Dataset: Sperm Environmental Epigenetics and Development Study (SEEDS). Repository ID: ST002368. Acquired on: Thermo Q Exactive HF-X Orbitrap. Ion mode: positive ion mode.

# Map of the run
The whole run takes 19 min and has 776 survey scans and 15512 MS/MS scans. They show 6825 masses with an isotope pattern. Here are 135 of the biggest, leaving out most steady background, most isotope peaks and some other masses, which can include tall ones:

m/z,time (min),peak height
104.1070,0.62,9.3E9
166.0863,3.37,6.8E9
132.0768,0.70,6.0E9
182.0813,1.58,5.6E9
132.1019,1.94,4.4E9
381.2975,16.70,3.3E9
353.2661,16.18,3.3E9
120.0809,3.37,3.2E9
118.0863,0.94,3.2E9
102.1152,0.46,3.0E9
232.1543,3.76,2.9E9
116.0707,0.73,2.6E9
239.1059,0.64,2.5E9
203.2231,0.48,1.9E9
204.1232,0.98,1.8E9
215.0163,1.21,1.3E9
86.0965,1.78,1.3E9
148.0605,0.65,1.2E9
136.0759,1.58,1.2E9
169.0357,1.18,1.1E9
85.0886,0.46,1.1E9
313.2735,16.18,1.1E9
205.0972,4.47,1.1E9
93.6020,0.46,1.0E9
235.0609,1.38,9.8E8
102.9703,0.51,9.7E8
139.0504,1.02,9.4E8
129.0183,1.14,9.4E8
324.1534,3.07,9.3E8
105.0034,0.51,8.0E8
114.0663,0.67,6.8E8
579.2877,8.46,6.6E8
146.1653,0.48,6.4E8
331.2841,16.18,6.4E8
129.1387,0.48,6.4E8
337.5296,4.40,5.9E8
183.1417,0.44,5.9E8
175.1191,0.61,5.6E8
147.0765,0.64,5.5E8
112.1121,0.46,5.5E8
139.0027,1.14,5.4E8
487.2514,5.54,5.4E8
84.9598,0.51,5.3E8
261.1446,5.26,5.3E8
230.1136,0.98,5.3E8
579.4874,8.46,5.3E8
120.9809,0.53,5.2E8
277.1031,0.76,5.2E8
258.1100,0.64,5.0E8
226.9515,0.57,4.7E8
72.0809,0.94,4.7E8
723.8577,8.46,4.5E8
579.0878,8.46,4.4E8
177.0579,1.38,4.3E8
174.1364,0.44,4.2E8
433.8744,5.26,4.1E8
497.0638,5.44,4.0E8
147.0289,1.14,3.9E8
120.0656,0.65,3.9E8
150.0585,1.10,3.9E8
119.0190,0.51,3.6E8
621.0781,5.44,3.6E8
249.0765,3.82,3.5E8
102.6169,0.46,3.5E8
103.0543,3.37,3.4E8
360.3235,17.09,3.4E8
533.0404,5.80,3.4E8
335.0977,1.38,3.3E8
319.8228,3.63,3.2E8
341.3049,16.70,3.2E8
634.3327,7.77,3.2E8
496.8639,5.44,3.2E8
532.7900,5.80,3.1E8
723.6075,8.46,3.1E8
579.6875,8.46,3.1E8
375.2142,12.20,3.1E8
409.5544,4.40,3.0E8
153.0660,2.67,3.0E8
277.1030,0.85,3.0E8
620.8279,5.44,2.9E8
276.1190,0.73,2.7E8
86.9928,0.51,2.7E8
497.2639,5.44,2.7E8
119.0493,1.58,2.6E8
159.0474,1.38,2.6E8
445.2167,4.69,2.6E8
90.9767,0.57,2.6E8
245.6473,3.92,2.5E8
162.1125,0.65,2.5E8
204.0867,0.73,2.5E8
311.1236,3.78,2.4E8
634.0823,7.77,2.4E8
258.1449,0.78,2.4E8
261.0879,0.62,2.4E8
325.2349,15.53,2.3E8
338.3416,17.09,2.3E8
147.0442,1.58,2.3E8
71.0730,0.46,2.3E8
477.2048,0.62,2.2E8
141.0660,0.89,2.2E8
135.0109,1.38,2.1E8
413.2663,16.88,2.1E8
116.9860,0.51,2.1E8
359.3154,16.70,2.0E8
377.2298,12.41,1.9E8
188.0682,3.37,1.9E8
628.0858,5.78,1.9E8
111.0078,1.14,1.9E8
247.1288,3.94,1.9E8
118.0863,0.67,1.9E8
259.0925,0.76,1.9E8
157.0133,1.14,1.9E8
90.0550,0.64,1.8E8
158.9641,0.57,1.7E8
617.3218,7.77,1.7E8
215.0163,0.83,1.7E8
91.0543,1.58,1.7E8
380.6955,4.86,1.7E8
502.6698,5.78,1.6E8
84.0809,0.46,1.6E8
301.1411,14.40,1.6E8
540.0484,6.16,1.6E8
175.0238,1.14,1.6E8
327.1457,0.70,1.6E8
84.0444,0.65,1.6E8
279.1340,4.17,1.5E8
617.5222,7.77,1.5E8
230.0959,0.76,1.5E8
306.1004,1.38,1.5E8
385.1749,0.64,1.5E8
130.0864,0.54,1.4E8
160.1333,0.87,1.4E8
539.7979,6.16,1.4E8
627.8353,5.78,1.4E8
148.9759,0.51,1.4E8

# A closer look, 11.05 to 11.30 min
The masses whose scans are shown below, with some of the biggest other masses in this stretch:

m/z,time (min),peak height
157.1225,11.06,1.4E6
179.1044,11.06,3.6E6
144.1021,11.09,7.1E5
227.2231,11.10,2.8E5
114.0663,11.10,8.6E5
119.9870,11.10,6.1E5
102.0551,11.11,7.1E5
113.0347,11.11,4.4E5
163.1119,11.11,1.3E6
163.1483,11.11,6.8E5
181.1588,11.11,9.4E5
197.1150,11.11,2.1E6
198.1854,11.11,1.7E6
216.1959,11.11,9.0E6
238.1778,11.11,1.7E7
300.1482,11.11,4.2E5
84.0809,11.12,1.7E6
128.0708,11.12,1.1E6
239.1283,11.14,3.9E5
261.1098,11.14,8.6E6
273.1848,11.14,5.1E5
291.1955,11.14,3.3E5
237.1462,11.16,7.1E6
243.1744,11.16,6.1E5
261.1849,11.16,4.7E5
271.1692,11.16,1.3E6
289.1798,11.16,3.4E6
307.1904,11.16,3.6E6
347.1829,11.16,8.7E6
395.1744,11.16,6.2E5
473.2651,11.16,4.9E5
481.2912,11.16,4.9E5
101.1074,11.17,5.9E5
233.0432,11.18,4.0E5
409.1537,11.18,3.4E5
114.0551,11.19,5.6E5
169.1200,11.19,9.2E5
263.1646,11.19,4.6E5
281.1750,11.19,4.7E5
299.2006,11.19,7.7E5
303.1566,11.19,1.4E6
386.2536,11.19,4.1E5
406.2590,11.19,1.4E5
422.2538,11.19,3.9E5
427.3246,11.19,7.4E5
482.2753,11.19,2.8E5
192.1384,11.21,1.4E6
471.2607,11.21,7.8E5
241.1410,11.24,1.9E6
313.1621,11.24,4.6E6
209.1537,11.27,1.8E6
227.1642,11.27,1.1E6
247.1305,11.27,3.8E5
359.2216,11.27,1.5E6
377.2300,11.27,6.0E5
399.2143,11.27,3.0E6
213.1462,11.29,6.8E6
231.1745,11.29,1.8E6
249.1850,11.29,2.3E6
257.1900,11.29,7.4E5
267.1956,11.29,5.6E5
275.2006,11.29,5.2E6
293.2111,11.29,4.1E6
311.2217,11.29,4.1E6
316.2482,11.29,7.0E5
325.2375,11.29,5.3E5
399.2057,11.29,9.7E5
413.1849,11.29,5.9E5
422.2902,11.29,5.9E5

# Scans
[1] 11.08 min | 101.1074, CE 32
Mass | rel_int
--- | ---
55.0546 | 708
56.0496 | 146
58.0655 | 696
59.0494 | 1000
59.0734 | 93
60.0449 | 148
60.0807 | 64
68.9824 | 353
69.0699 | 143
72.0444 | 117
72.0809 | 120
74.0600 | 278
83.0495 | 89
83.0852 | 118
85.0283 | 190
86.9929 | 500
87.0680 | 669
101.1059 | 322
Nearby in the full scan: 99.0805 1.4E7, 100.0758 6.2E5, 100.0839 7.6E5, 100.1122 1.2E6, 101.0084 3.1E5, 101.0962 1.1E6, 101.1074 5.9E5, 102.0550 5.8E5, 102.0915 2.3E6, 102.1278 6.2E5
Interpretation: Ion formula C5H13N2+; adduct and structure open. This ion alone may not settle the call. Some main peaks are unassigned, so the spectrum may be mixed. The spectrum may be mixed.

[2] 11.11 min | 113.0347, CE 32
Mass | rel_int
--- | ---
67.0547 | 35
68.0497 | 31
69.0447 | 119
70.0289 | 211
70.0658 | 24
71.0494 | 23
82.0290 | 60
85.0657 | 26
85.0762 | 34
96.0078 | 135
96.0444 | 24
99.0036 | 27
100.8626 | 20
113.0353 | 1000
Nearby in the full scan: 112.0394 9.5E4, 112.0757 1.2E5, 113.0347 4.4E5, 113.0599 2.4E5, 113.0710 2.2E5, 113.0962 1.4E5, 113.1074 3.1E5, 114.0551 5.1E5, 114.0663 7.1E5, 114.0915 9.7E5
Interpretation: C4H5N2O2+; most likely C4H4N2O2 as [M+H]+. No structure assigned. Class: Diazines.
Fragment ions:
69.0447: C3H5N2+
70.0289: C3H4NO+
96.0078: C4H2NO2+
113.0353: C4H5N2O2+ precursor
Possible structures for C4H4N2O2 [M+H]+ (probability):
Uracil, O=c1cc[nH]c(=O)[nH]1 0.48
none of these 0.52

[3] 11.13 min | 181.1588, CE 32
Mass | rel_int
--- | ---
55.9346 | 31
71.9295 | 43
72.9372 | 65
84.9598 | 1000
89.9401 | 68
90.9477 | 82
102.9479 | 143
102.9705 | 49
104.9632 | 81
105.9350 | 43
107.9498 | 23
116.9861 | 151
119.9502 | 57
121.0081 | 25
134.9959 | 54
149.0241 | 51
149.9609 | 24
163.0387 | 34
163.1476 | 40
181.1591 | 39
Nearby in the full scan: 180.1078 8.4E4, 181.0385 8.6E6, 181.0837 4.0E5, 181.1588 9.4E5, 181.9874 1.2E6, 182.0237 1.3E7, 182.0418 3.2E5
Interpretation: Best ion formula, uncertain: C12H21O+. The call may need more than this one scan. Some main peaks are unassigned, so the spectrum may be mixed. The spectrum may be mixed.

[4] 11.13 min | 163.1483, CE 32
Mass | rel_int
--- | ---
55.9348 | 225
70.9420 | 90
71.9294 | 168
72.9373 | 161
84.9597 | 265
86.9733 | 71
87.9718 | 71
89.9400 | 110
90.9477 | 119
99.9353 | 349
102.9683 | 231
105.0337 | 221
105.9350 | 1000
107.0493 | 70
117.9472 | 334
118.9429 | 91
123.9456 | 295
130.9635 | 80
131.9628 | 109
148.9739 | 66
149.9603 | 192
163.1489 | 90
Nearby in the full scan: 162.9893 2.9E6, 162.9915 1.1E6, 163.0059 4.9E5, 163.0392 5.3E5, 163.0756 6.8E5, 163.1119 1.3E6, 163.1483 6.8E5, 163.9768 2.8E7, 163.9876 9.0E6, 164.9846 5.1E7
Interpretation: Appears at about the same time as scan 3, and the two masses fit one molecule, C12H20O, as [M+H]+ there and [M+H-H2O]+ here. That would make the ion C12H19+.

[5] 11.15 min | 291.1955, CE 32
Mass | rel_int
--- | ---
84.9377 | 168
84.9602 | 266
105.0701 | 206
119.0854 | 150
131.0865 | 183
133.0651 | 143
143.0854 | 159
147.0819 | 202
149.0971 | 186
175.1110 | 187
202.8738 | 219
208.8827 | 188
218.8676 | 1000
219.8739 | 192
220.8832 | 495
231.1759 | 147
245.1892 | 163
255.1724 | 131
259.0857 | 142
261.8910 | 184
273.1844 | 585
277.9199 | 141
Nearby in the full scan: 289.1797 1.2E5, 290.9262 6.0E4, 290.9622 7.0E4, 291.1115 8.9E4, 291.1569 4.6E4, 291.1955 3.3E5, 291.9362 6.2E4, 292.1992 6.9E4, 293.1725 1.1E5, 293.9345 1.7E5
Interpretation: Best ion formula, uncertain: C18H27O3+.

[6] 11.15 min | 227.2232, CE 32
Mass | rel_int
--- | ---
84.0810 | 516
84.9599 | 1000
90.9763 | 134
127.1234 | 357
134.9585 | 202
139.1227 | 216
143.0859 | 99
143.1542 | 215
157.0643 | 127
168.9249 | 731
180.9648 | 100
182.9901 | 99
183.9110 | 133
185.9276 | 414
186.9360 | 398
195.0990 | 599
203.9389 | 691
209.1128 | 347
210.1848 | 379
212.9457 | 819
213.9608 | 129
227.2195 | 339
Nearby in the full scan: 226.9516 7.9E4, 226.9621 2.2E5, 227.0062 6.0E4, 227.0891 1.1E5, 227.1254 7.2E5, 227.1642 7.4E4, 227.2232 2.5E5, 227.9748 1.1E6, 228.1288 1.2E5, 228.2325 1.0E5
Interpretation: Best ion formula, uncertain: C12H27N4+. The call may need more than this one scan. Some main peaks are unassigned, so the spectrum may be mixed. The spectrum may be mixed.

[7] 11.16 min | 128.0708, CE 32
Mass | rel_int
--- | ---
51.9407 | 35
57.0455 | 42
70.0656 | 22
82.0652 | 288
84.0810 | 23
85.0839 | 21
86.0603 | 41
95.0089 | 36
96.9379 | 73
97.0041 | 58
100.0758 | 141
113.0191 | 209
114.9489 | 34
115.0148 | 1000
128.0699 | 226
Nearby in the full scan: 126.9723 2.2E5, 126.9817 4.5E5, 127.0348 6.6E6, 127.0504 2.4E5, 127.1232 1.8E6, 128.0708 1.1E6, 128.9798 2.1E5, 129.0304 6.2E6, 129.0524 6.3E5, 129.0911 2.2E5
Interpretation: Ion formula C6H10NO2+; adduct and structure open. A better scan would help confirm this. Some main peaks are unassigned, so the spectrum may be mixed.

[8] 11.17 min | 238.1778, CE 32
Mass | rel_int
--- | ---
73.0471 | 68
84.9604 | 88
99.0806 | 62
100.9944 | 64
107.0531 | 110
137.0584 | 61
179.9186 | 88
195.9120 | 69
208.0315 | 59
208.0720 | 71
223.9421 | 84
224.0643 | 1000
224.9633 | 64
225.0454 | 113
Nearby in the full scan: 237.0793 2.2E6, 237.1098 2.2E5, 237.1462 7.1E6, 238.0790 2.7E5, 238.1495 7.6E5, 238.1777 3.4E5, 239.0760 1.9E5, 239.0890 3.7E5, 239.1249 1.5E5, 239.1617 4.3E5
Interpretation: Best ion formula, uncertain: C12H25NNaO2+. This ion alone may not settle the call. The spectrum may be mixed.

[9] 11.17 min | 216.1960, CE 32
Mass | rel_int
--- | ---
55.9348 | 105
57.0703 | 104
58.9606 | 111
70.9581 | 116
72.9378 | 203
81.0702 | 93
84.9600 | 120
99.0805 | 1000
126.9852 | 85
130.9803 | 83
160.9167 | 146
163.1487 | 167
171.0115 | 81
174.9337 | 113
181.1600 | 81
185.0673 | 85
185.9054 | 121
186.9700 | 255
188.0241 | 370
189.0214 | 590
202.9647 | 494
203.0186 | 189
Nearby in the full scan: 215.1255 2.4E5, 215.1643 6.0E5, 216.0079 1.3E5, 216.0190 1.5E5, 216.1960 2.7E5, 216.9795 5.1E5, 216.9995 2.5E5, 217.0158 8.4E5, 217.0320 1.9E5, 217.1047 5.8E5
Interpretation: Best ion formula, uncertain: C12H26NO2+. Some main peaks are unassigned, so the spectrum may be mixed. The spectrum may be mixed.

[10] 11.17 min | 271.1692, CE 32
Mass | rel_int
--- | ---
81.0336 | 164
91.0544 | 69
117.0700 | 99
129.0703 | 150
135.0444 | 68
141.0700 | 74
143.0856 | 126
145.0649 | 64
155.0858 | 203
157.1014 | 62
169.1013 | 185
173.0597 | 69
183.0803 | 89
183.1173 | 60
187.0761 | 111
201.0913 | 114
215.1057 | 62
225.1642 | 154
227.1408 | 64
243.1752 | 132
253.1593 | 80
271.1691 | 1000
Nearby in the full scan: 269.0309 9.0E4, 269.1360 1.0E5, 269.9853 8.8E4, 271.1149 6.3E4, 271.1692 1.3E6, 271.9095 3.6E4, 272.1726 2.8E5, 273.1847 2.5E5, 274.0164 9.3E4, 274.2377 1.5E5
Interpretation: Ion formula C18H23O2+; adduct and structure open.
Fragment ions:
81.0336: C5H5O+
91.0544: C7H7+
117.0700: C9H9+
129.0703: C10H9+
135.0444: C8H7O2+
141.0700: C11H9+
143.0856: C11H11+
145.0649: C10H9O+
155.0858: C12H11+
157.1014: C12H13+
169.1013: C13H13+
173.0597: C11H9O2+
183.0803: C13H11O+
183.1173: C14H15+
187.0761: C12H11O2+
201.0913: C13H13O2+
225.1642: C17H21+
243.1752: C17H23O+
253.1593: C18H21O+
271.1691: C18H23O2+ precursor

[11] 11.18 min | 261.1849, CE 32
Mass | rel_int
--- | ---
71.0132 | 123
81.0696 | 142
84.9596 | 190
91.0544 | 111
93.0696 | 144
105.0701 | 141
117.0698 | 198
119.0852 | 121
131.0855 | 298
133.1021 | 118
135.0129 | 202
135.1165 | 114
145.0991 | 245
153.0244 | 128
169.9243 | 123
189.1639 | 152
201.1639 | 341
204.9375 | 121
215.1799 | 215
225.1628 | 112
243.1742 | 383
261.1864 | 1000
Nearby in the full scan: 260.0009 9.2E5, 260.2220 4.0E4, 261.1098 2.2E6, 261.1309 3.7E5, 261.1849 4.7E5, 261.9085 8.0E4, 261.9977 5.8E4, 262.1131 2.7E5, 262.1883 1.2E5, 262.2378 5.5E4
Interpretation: Ion formula C17H25O2+; adduct and structure open.
Fragment ions:
71.0132: C3H3O2+
81.0696: C6H9+
91.0544: C7H7+
93.0696: C7H9+
105.0701: C8H9+
117.0698: C9H9+
119.0852: C9H11+
131.0855: C10H11+
133.1021: C10H13+
135.1165: C10H15+
189.1639: C14H21+
201.1639: C15H21+
215.1799: C16H23+
243.1742: C17H23O+
261.1864: C17H25O2+ precursor

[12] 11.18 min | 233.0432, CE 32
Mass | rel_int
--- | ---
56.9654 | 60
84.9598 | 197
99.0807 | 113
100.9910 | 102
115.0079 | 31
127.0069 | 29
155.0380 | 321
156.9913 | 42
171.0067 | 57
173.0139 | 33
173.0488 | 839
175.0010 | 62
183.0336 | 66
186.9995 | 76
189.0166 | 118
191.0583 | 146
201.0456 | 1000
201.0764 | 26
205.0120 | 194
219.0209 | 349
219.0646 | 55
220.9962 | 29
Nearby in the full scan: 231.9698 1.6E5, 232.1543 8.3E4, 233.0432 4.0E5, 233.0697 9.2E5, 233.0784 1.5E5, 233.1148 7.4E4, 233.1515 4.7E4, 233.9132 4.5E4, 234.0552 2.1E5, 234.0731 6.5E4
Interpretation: Not annotated. The spectrum may be mixed.

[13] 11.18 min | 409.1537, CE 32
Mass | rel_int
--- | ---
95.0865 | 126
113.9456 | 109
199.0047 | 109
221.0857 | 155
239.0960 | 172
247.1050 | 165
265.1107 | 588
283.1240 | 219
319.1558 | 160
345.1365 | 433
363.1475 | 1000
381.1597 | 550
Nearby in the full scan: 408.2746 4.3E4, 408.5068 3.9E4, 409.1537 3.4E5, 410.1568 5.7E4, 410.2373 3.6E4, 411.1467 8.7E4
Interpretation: Neutral losses: CO to 381.1597, CH2O2 to 363.1475.

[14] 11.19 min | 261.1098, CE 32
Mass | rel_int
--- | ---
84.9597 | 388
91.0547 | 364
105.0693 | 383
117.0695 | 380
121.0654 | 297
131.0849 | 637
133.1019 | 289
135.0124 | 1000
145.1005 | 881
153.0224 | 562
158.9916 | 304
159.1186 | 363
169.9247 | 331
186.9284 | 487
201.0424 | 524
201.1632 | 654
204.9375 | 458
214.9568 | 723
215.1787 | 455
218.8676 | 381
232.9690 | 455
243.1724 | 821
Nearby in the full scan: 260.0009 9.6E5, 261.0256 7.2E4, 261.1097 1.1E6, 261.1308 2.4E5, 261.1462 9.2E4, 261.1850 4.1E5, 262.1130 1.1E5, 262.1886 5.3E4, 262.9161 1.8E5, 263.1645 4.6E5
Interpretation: By mass alone: 121.0654 C8H9O+, 117.0695 C9H9+, 91.0547 C7H7+. Often a marker: 91.0547 (benzyl or tropylium); isomers are possible.

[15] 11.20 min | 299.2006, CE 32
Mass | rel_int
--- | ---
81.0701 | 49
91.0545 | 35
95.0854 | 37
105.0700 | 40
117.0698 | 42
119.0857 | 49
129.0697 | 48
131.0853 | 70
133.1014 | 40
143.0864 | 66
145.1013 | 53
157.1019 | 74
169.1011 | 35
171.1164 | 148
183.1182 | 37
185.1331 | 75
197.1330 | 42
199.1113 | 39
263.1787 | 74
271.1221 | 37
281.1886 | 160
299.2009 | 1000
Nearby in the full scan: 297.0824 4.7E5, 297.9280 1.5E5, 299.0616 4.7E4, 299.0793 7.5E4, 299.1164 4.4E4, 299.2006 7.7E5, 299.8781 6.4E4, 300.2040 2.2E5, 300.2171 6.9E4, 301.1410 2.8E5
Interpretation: Ion formula C20H27O2+; adduct and structure open.
Fragment ions:
81.0701: C6H9+
91.0545: C7H7+
95.0854: C7H11+
105.0700: C8H9+
117.0698: C9H9+
119.0857: C9H11+
129.0697: C10H9+
131.0853: C10H11+
133.1014: C10H13+
143.0864: C11H11+
145.1013: C11H13+
157.1019: C12H13+
169.1011: C13H13+
171.1164: C13H15+
185.1331: C14H17+
197.1330: C15H17+
199.1113: C14H15O+
263.1787: C20H23+
299.2009: C20H27O2+ precursor

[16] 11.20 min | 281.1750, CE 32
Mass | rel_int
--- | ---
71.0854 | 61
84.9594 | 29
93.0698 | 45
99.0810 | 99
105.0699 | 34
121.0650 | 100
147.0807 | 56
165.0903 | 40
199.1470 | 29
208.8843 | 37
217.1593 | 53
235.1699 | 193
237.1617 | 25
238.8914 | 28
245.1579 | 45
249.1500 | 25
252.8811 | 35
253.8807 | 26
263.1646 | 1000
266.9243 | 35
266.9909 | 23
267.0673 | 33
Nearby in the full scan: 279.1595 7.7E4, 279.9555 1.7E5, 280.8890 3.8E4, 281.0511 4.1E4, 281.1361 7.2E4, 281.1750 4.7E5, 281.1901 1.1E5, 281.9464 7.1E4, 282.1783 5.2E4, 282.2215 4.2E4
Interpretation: C16H25O4+; most likely C16H24O4 as [M+H]+. No structure assigned.
Fragment ions:
71.0854: C5H11+
93.0698: C7H9+
99.0810: C6H11O+
121.0650: C8H9O+
147.0807: C10H11O+
217.1593: C15H21O+
235.1699: C15H23O2+
263.1646: C16H23O3+

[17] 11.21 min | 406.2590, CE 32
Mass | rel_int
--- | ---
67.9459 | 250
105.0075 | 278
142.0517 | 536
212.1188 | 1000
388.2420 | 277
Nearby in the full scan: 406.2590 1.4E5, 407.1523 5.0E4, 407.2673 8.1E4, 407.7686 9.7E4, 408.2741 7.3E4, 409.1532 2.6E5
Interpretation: Best ion formula, uncertain: C23H36NO5+. A better scan would help confirm this.

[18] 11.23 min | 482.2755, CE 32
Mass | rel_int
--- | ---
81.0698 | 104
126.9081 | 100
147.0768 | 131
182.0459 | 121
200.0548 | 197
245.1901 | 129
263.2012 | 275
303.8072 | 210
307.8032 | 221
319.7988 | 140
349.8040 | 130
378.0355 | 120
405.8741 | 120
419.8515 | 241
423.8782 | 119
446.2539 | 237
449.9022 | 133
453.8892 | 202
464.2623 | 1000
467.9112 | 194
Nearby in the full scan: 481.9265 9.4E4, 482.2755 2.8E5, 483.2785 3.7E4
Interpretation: Ion formula C25H40NO8+; adduct and structure open. A better scan would help confirm this.

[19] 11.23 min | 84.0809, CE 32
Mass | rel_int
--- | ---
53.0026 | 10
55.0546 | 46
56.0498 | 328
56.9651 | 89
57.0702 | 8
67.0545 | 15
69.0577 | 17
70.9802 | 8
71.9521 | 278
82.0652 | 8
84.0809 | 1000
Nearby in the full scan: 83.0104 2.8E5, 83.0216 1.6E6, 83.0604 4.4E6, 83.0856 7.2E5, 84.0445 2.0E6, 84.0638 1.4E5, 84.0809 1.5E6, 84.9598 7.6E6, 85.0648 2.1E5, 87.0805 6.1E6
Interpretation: Ion formula C5H10N+; adduct and structure open. A better scan would help confirm this. The spectrum may be mixed.
Fragment ions:
55.0546: C4H7+
56.0498: C3H6N+
67.0545: C5H7+
84.0809: C5H10N+ precursor
Possible structures for C5H11NO [M+H-H2O]+ (probability):
N-Butylformamide, CCCCNC=O 0.08
Pentanamide, CCCCC(N)=O 0.04
N-Isobutylformamide, CC(C)CNC=O 0.03
Diethylformamide, CCN(C=O)CC 0.03
none of these 0.82

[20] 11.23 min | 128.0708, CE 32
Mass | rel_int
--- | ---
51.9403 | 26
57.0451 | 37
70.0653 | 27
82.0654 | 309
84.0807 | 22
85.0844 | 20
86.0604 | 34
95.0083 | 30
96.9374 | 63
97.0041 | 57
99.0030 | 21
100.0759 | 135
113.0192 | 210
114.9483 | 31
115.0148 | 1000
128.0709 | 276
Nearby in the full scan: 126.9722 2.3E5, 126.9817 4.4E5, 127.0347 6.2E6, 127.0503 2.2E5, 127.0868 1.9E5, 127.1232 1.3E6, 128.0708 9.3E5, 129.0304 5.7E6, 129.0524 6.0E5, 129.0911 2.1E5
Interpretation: Ion formula C6H10NO2+; adduct and structure open. A better scan would help confirm this. Some main peaks are unassigned, so the spectrum may be mixed.

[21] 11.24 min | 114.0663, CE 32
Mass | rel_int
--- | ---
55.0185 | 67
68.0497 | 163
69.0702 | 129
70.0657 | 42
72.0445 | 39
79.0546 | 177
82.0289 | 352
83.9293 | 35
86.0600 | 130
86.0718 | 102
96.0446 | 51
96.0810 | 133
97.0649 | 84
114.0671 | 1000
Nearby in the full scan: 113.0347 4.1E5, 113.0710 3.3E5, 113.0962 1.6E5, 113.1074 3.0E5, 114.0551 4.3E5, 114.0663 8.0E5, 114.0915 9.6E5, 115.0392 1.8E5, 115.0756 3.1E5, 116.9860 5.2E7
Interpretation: Best ion formula, uncertain: C4H8N3O+. The spectrum may be mixed.

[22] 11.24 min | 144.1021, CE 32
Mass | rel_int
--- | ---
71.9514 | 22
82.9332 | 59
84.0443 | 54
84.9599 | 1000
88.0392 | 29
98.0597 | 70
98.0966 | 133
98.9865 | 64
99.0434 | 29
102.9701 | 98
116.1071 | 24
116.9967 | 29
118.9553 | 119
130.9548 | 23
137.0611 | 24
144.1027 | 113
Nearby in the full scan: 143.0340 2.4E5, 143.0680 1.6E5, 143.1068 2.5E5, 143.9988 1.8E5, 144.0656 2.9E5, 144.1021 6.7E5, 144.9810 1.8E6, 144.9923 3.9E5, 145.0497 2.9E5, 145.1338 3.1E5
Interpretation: Ion formula C7H14NO2+; adduct and structure open. Some main peaks are unassigned, so the spectrum may be mixed. The spectrum may be mixed.

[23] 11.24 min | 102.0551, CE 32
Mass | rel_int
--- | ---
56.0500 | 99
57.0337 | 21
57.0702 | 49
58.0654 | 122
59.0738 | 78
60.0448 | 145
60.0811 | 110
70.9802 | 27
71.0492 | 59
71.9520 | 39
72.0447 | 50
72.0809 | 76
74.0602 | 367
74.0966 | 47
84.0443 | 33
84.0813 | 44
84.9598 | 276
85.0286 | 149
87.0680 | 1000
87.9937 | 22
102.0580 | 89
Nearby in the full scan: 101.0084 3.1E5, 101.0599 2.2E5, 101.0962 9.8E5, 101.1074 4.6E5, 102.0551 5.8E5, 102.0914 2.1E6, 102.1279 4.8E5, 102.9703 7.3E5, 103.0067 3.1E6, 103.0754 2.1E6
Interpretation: C4H8NO2+; most likely C4H7NO2 as [M+H]+. No structure assigned. The spectrum may be mixed.

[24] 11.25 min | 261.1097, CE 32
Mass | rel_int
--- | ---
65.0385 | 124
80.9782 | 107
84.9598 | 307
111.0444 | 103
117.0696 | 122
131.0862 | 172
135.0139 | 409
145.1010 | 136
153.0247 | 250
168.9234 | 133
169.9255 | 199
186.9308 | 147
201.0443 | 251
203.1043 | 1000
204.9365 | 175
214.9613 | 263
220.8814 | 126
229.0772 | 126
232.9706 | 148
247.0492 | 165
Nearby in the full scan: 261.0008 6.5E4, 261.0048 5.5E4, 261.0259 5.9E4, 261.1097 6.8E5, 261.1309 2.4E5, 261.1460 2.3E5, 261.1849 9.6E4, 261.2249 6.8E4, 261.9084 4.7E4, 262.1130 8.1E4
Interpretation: By mass alone: 145.1010 C11H13+, 117.0696 C9H9+, 111.0444 C6H7O2+, 65.0385 C5H5+. The spectrum may be mixed.

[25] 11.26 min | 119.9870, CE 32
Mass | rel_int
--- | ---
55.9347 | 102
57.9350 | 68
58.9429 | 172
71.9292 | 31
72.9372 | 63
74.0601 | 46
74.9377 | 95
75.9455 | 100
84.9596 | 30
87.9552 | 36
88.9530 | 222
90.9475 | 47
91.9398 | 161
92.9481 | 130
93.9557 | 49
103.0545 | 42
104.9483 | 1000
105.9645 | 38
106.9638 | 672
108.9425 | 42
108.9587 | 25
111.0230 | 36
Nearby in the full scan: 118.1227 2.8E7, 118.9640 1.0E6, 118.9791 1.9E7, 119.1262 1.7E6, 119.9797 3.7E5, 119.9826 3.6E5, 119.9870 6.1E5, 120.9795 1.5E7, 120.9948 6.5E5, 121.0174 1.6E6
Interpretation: Likely inorganic or metal-containing ion. The spectrum may be mixed.

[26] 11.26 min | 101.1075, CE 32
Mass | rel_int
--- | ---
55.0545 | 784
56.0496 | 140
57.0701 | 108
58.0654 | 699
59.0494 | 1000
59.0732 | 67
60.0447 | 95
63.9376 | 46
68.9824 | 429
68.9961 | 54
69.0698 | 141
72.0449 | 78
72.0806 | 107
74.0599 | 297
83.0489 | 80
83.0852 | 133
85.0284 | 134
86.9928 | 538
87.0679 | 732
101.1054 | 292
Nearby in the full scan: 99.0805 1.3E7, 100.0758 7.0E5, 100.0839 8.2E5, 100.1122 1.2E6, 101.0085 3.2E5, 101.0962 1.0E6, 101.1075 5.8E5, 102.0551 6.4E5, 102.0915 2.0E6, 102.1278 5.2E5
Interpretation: Ion formula C5H13N2+; adduct and structure open. This ion alone may not settle the call. Some main peaks are unassigned, so the spectrum may be mixed. The spectrum may be mixed.

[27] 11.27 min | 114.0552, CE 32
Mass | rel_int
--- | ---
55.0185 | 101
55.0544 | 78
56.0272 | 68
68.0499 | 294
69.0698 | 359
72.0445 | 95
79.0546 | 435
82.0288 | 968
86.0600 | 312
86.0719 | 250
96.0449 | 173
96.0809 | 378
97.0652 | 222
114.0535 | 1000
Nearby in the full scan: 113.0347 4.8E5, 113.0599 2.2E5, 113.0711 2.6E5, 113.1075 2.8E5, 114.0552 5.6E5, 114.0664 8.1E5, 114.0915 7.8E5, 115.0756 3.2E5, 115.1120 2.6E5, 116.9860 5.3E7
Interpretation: C5H8NO2+; most likely C5H7NO2 as [M+H]+. No structure assigned.
Fragment ions:
55.0185: C3H3O+
55.0544: C4H7+
68.0499: C4H6N+
72.0445: C3H6NO+
82.0288: C4H4NO+
86.0600: C4H8NO+
96.0449: C5H6NO+
Possible structures for C5H7NO2 [M+H]+ (probability):
N-Methylsuccinimide, CN1C(=O)CCC1=O 0.12
none of these 0.88

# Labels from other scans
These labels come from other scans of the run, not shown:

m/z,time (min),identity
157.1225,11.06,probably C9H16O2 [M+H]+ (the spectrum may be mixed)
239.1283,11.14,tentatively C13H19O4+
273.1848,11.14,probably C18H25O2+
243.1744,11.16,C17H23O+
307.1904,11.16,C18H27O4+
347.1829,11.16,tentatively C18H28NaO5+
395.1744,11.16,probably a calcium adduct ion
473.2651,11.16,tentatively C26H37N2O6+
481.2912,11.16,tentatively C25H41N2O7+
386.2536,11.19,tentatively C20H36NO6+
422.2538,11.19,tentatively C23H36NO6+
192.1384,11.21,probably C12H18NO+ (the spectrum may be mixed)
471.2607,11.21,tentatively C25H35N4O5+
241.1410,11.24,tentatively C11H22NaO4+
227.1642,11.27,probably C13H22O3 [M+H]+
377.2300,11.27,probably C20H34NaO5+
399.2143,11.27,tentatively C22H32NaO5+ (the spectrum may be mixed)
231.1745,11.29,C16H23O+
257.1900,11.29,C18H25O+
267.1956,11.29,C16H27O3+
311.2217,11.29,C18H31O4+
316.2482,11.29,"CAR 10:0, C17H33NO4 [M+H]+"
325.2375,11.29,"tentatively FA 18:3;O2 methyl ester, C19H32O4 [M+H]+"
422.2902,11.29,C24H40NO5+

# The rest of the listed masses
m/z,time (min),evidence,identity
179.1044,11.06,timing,probably [M+Na]+ of the molecule that gives 157.1225 (C9H16O2)
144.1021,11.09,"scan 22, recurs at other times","probably C7H14NO2+ (the spectrum may be mixed) (perhaps background, or a peak's tail)"
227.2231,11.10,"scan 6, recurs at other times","tentatively C12H27N4+ (the spectrum may be mixed) (perhaps background, or a peak's tail)"
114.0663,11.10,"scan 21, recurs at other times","tentatively C4H8N3O+ (the spectrum may be mixed) (perhaps background, or a peak's tail)"
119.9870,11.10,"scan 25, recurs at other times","probably an inorganic or metal-containing ion (perhaps background, or a peak's tail)"
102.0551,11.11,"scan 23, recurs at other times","probably C4H7NO2 [M+H]+ (the spectrum may be mixed) (perhaps background, or a peak's tail)"
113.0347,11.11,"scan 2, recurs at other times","probably C4H4N2O2 [M+H]+ (perhaps background, or a peak's tail)"
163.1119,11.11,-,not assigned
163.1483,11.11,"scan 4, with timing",probably [M+H-H2O]+ of the molecule that gives 181.1588 (tentatively C12H20O)
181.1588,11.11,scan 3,"tentatively C12H21O+ (the spectrum may be mixed), which with 163.1483 fits [M+H]+ of C12H20O"
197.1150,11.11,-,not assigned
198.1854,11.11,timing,probably [M+H-H2O]+ of the molecule that gives 216.1959 (tentatively C12H25NO2)
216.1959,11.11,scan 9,"tentatively C12H26NO2+ (the spectrum may be mixed), which with 238.1778 and 198.1854 fits [M+H]+ of C12H25NO2"
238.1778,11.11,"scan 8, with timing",probably [M+Na]+ of the molecule that gives 216.1959 (tentatively C12H25NO2)
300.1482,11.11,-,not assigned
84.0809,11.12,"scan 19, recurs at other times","probably C5H10N+ (the spectrum may be mixed) (perhaps background, or a peak's tail)"
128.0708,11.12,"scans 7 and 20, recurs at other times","probably C6H10NO2+ (the spectrum may be mixed) (perhaps background, or a peak's tail)"
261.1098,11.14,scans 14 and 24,not assigned
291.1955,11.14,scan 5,tentatively C18H27O3+
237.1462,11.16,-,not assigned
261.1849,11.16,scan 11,C17H25O2+
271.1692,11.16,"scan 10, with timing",probably [M+H-2H2O]+ of the molecule that gives 307.1904 (C18H26O4)
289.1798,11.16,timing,probably [M+H-H2O]+ of the molecule that gives 307.1904 (C18H26O4)
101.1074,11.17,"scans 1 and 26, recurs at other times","probably C5H13N2+ (the spectrum may be mixed) (perhaps background, or a peak's tail)"
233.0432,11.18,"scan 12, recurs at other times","not assigned (perhaps background, or a peak's tail)"
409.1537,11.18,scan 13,not assigned
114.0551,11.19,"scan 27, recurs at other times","probably C5H7NO2 [M+H]+ (perhaps background, or a peak's tail)"
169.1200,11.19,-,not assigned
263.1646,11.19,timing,probably [M+H-H2O]+ of the molecule that gives 281.1750 (C16H24O4)
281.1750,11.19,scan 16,probably C16H24O4 [M+H]+
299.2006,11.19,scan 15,C20H27O2+
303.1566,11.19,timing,probably [M+Na]+ of the molecule that gives 281.1750 (C16H24O4)
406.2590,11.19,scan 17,tentatively C23H36NO5+
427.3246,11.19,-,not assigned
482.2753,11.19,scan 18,probably C25H40NO8+
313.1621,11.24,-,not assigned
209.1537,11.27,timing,probably [M+H-H2O]+ of the molecule that gives 227.1642 (C13H22O3)
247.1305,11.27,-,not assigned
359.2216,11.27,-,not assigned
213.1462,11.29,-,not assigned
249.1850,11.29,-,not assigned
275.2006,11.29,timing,probably [M+H-2H2O]+ of the molecule that gives 311.2217 (C18H30O4)
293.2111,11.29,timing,probably [M+H-H2O]+ of the molecule that gives 311.2217 (C18H30O4)
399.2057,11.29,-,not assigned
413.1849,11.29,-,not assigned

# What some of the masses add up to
- At 11.06 min, 2 masses probably come from one molecule, C9H16O2: 157.1225 [M+H]+ and 179.1044 [M+Na]+.
- At 11.11 min, 3 masses probably come from one molecule, C12H25NO2: 216.1959 [M+H]+, 238.1778 [M+Na]+ and 198.1854 [M+H-H2O]+.
- At 11.11 min, 2 masses probably come from one molecule, C12H20O: 181.1588 [M+H]+ and 163.1483 [M+H-H2O]+.
- At 11.16 min, 3 masses probably come from one molecule, C18H26O4: 307.1904 [M+H]+, 289.1798 [M+H-H2O]+ and 271.1692 [M+H-2H2O]+.
- At 11.19 min, 3 masses probably come from one molecule, C16H24O4: 281.1750 [M+H]+, 303.1566 [M+Na]+ and 263.1646 [M+H-H2O]+.
- At 11.27 min, 2 masses probably come from one molecule, C13H22O3: 227.1642 [M+H]+ and 209.1537 [M+H-H2O]+.
- At 11.29 min, 3 masses probably come from one molecule, C18H30O4: 311.2217 [M+H]+, 293.2111 [M+H-H2O]+ and 275.2006 [M+H-2H2O]+.